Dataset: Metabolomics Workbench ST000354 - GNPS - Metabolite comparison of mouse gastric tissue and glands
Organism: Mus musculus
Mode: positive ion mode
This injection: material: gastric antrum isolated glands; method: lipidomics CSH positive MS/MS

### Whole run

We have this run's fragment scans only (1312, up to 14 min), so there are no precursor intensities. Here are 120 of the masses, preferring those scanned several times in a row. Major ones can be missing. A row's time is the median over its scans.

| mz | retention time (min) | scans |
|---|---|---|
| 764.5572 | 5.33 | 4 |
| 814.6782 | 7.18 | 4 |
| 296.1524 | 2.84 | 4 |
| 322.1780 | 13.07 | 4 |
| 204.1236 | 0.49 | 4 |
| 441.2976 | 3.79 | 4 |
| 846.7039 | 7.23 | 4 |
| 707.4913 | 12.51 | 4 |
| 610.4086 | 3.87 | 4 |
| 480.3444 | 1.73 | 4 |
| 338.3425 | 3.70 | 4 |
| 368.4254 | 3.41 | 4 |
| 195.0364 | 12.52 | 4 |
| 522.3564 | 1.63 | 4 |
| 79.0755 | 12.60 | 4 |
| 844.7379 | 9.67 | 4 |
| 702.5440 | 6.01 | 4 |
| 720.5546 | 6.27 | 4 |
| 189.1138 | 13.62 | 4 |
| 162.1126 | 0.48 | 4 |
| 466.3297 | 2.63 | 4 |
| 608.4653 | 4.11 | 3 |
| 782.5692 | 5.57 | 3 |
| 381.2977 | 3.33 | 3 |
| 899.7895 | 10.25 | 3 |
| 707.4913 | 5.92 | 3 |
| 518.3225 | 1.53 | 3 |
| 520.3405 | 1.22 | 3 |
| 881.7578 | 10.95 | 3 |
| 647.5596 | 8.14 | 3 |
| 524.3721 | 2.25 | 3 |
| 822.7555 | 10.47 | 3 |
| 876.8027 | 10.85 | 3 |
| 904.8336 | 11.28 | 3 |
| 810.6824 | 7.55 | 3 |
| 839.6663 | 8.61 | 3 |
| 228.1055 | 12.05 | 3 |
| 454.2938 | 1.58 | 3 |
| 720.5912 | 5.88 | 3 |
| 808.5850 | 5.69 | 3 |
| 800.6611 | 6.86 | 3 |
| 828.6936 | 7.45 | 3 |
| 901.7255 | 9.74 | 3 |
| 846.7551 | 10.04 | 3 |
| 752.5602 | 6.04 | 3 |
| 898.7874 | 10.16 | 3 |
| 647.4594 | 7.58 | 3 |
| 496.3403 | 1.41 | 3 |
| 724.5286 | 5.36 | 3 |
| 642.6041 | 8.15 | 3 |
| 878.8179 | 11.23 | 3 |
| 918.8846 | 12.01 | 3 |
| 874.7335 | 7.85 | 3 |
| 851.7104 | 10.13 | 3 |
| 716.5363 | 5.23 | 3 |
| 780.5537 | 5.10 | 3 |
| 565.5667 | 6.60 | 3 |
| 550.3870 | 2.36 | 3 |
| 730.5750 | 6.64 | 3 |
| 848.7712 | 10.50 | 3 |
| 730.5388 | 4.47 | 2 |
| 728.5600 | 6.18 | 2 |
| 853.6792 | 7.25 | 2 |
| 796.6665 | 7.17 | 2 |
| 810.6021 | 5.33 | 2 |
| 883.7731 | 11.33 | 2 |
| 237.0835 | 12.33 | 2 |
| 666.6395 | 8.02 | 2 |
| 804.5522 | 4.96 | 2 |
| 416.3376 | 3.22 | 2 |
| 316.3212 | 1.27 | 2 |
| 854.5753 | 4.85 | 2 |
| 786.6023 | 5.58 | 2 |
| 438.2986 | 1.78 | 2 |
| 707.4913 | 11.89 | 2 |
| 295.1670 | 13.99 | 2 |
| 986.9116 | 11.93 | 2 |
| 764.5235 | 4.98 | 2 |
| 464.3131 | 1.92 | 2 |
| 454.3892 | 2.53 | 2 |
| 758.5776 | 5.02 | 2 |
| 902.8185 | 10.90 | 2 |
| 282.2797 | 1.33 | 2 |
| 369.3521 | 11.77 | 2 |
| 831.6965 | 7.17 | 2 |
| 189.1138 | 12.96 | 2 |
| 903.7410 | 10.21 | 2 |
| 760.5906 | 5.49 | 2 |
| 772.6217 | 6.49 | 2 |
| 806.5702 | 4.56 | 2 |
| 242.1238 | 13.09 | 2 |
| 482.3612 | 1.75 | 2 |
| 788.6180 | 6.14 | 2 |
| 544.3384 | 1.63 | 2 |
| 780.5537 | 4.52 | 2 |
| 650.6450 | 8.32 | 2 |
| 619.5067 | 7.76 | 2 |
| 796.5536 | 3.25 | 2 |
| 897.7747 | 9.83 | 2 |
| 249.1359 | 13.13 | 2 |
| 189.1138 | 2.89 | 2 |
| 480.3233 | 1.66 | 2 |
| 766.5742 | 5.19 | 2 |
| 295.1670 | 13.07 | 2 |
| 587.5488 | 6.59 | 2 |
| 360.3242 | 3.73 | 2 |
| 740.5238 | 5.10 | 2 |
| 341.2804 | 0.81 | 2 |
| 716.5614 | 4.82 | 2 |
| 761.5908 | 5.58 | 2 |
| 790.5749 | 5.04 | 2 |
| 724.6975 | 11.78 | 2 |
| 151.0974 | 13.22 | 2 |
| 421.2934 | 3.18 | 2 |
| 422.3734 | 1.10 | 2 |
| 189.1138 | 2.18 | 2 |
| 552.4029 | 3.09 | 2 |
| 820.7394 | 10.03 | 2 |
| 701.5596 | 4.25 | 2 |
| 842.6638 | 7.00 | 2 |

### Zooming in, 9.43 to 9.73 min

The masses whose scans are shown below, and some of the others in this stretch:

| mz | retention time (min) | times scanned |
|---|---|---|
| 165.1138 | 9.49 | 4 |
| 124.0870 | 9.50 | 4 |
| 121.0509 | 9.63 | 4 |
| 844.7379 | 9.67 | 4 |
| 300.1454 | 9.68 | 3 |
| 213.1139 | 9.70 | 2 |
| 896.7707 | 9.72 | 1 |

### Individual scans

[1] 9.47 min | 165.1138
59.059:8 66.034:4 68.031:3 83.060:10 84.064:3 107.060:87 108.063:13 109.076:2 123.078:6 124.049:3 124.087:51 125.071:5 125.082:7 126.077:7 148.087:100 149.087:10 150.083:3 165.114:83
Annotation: Composition C8H13N4+; not identified further. Estimated probability 1.00.
Annotated peaks: 165.114 C8H13N4+ (precursor) | 148.087 C8H10N3+ loss of NH3 | 125.082 C5H9N4+ loss of C3H4 | 124.087 C6H10N3+ loss of C2H3N | 107.060 C6H7N2+ loss of C2H6N2 | 83.060 C4H7N2+ loss of C4H6N2 | 66.034 C4H4N+ loss of C4H9N3 | 59.059 C2H7N2+

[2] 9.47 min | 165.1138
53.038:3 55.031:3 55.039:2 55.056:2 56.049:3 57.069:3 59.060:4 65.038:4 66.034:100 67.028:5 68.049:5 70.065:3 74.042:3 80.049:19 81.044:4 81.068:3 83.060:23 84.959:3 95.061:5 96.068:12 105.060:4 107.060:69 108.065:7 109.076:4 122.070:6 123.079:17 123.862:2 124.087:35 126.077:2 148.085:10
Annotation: Composition C8H13N4+; not identified further. Estimated probability 1.00.
Annotated peaks: 124.087 C6H10N3+ loss of C2H3N | 123.079 C6H9N3+• | 122.070 C6H8N3+ loss of C2H5N | 107.060 C6H7N2+ loss of C2H6N2 | 95.061 C5H7N2+ loss of C3H6N2 | 83.060 C4H7N2+ loss of C4H6N2 | 80.049 C5H6N+ loss of C3H7N3 | 68.049 C4H6N+ loss of C4H7N3 | 67.028 C3H3N2+ loss of C5H10N2 | 66.034 C4H4N+ loss of C4H9N3

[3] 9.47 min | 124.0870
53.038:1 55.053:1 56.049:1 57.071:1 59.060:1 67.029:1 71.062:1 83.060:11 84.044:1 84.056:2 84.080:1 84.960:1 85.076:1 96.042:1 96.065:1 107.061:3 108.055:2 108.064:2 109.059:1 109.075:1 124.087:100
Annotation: Composition C6H10N3+; not identified further. Estimated probability 0.96.
Annotated peaks: 124.087 C6H10N3+ (precursor) | 108.055 C5H6N3+ loss of CH4 | 107.061 C6H7N2+ loss of NH3 | 85.076 C4H9N2+ loss of C2HN | 84.080 C5H10N+ loss of CN2 | 84.056 C3H6N3+ loss of C3H4 | 83.060 C4H7N2+ loss of C2H3N | 67.029 C3H3N2+ loss of C3H7N | 59.060 C2H7N2+ loss of C4H3N | 57.071 C4H9+ loss of C2HN3 | 56.049 C3H6N+ loss of C3H4N2 | 55.053 C4H7+ loss of C2H3N3 | 53.038 C4H5+ loss of C2H5N3

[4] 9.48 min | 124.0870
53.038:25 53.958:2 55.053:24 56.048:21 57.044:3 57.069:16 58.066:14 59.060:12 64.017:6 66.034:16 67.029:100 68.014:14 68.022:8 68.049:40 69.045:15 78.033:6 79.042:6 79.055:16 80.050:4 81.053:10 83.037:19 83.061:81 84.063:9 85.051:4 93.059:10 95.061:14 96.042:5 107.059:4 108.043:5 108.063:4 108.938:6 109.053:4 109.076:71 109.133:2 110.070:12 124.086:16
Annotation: Composition C6H10N3+; not identified further.

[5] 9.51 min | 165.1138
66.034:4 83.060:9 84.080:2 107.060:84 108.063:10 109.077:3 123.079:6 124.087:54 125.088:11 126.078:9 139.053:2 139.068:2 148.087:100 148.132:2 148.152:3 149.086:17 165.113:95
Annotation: Composition C8H13N4+; not identified further. Estimated probability 1.00.
Annotated peaks: 165.113 C8H13N4+ (precursor) | 148.087 C8H10N3+ loss of NH3 | 124.087 C6H10N3+ loss of C2H3N | 107.060 C6H7N2+ loss of C2H6N2 | 83.060 C4H7N2+ loss of C4H6N2 | 66.034 C4H4N+ loss of C4H9N3

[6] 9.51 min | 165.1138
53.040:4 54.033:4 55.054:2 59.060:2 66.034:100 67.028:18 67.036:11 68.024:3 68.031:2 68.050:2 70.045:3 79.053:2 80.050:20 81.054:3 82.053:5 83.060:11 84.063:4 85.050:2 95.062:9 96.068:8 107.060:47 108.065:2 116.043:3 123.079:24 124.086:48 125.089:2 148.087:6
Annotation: Composition C8H13N4+; not identified further. Estimated probability 1.00.
Annotated peaks: 148.087 C8H10N3+ loss of NH3 | 124.086 C6H10N3+ loss of C2H3N | 123.079 C6H9N3+• | 107.060 C6H7N2+ loss of C2H6N2 | 83.060 C4H7N2+ loss of C4H6N2 | 80.050 C5H6N+ loss of C3H7N3 | 67.028 C3H3N2+ loss of C5H10N2 | 66.034 C4H4N+ loss of C4H9N3

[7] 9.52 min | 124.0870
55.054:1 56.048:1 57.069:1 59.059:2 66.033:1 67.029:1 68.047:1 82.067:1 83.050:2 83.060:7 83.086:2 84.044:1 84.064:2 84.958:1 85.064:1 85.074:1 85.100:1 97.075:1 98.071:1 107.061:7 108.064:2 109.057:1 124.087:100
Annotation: Composition C6H10N3+; not identified further. Estimated probability 0.98.
Annotated peaks: 124.087 C6H10N3+ (precursor) | 107.061 C6H7N2+ loss of NH3 | 98.071 C4H8N3+ loss of C2H2 | 97.075 C5H9N2+ loss of HCN | 83.060 C4H7N2+ loss of C2H3N | 67.029 C3H3N2+ loss of C3H7N | 66.033 C4H4N+ loss of C2H6N2 | 59.059 C2H7N2+ loss of C4H3N | 55.054 C4H7+ loss of C2H3N3

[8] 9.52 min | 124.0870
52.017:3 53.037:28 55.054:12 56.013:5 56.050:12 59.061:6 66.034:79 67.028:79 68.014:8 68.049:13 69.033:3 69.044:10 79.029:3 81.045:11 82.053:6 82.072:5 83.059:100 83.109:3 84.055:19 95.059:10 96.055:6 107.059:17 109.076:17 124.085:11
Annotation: Composition C6H10N3+; not identified further. A better scan would help confirm this. Estimated probability 0.97.
Annotated peaks: 96.055 C4H6N3+ loss of C2H4 | 84.055 C3H6N3+ loss of C3H4 | 83.059 C4H7N2+ loss of C2H3N | 81.045 C4H5N2+ loss of C2H5N | 69.044 C3H5N2+ loss of C3H5N | 68.049 C4H6N+ loss of C2H4N2 | 67.028 C3H3N2+ loss of C3H7N | 66.034 C4H4N+ loss of C2H6N2 | 56.050 C3H6N+ loss of C3H4N2 | 55.054 C4H7+ loss of C2H3N3

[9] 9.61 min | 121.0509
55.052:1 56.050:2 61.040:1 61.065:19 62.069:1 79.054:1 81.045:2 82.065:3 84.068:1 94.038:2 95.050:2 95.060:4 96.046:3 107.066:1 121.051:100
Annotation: Composition C5H5N4+; not identified further. A better scan would help confirm this.

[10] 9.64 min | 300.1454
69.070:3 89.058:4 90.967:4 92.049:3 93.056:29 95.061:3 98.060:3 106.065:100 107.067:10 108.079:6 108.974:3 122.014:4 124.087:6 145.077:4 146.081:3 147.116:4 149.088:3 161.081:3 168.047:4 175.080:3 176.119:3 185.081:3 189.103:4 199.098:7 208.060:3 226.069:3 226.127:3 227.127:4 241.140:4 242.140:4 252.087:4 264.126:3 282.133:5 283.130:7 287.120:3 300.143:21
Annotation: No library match. Tentative formulas, best first: C14H22NO6+ 0.50. Assuming C14H22NO6+: fragments: 282.133 C14H20NO5+, 106.065 C7H8N+.

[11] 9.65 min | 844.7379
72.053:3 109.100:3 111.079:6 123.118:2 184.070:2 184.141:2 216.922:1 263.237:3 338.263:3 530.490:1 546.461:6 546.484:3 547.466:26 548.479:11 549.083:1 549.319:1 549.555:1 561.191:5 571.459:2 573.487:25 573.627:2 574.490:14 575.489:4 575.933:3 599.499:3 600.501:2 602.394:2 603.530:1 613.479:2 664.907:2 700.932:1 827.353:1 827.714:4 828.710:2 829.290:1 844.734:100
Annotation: Composition C53H98NO6+; not identified further.

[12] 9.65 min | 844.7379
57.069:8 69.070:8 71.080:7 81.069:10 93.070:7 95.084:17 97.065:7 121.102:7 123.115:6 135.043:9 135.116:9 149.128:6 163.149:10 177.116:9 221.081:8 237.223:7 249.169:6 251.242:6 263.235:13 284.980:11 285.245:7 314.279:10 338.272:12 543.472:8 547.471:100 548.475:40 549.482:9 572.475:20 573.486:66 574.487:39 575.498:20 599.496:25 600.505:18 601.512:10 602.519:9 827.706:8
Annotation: [M+NH4]+ of TG 50:4, C53H94O6 (rule-based lipid annotation).
Annotated peaks: 573.486 C37H65O4+ | 547.471 C35H63O4+ | 249.169 C12H25O5+ | 221.081 C12H13O4+ | 121.102 C9H13+ | 97.065 C6H9O+ | 93.070 C7H9+ | 69.070 C5H9+ | 57.069 C4H9+

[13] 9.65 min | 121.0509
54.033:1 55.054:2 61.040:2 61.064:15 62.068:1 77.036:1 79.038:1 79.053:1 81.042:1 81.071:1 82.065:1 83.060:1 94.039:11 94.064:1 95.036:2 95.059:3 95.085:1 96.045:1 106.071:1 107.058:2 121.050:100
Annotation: Tentative composition C5H5N4+.

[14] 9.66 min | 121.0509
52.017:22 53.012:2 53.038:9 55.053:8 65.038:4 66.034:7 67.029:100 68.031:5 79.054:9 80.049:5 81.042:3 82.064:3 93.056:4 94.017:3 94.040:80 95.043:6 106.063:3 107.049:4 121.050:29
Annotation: Tentative composition C5H5N4+. The call may need more than this one scan. Estimated probability 0.82.
Chance of each structure for C5H4N4 [M+H]+: Purine, c1ncc2nc[nH]c2n1 40% | 2,4,7,8-tetrazabicyclo[4.2.1]nona-1(8),2,4,6(9)-tetraene, C1=NC=Nc2cc1[nH]n2 8% | 2-(1H-azirin-2-yl)-1,3,5-triazine, C1=C(c2ncncn2)N1 3% | other 49%
Annotated peaks: 121.050 C5H5N4+ (precursor) | 94.040 C4H4N3+ loss of HCN | 67.029 C3H3N2+ loss of C2H2N2 | 66.034 C4H4N+ loss of CHN3 | 52.017 C3H2N+ loss of C2H3N3

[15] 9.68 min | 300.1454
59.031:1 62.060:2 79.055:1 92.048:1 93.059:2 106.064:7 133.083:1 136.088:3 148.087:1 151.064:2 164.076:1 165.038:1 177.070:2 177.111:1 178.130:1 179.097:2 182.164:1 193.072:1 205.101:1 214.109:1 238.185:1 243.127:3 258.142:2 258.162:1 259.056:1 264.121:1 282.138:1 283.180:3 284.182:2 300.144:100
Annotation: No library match. Formula: undetermined. By mass alone: 148.087 C8H10N3+, 62.060 C2H8NO+.

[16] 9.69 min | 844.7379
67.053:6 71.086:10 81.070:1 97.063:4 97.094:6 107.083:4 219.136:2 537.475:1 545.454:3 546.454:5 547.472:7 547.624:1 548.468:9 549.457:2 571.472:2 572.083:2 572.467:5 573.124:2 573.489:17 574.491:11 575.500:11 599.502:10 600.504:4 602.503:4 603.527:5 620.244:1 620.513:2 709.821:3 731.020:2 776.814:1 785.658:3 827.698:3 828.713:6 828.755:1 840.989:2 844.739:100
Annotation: Composition C53H98NO6+; not identified further.

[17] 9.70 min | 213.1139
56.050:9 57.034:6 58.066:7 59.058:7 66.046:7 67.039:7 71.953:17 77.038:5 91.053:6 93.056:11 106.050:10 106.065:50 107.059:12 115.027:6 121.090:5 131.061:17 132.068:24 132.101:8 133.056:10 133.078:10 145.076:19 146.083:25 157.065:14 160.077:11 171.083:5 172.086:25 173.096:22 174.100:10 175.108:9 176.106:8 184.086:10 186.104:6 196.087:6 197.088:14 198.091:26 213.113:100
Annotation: Tentative composition C12H13N4+.

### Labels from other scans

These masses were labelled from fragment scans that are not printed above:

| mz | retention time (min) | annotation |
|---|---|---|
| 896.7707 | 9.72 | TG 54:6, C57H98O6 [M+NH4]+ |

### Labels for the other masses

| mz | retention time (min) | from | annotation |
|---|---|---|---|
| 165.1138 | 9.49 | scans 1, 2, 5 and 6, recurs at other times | C8H13N4+ (perhaps background, or a peak's tail) |
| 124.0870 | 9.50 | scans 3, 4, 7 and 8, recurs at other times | C6H10N3+ (perhaps background, or a peak's tail) |
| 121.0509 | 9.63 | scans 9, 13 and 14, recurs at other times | probably C5H5N4+ (perhaps background, or a peak's tail) |
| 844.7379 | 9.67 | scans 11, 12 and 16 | TG 50:4, C53H94O6 [M+NH4]+ |
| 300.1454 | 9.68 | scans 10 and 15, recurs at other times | unlabelled (perhaps background, or a peak's tail) |
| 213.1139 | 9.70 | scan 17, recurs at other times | tentatively C12H13N4+ (perhaps background, or a peak's tail) |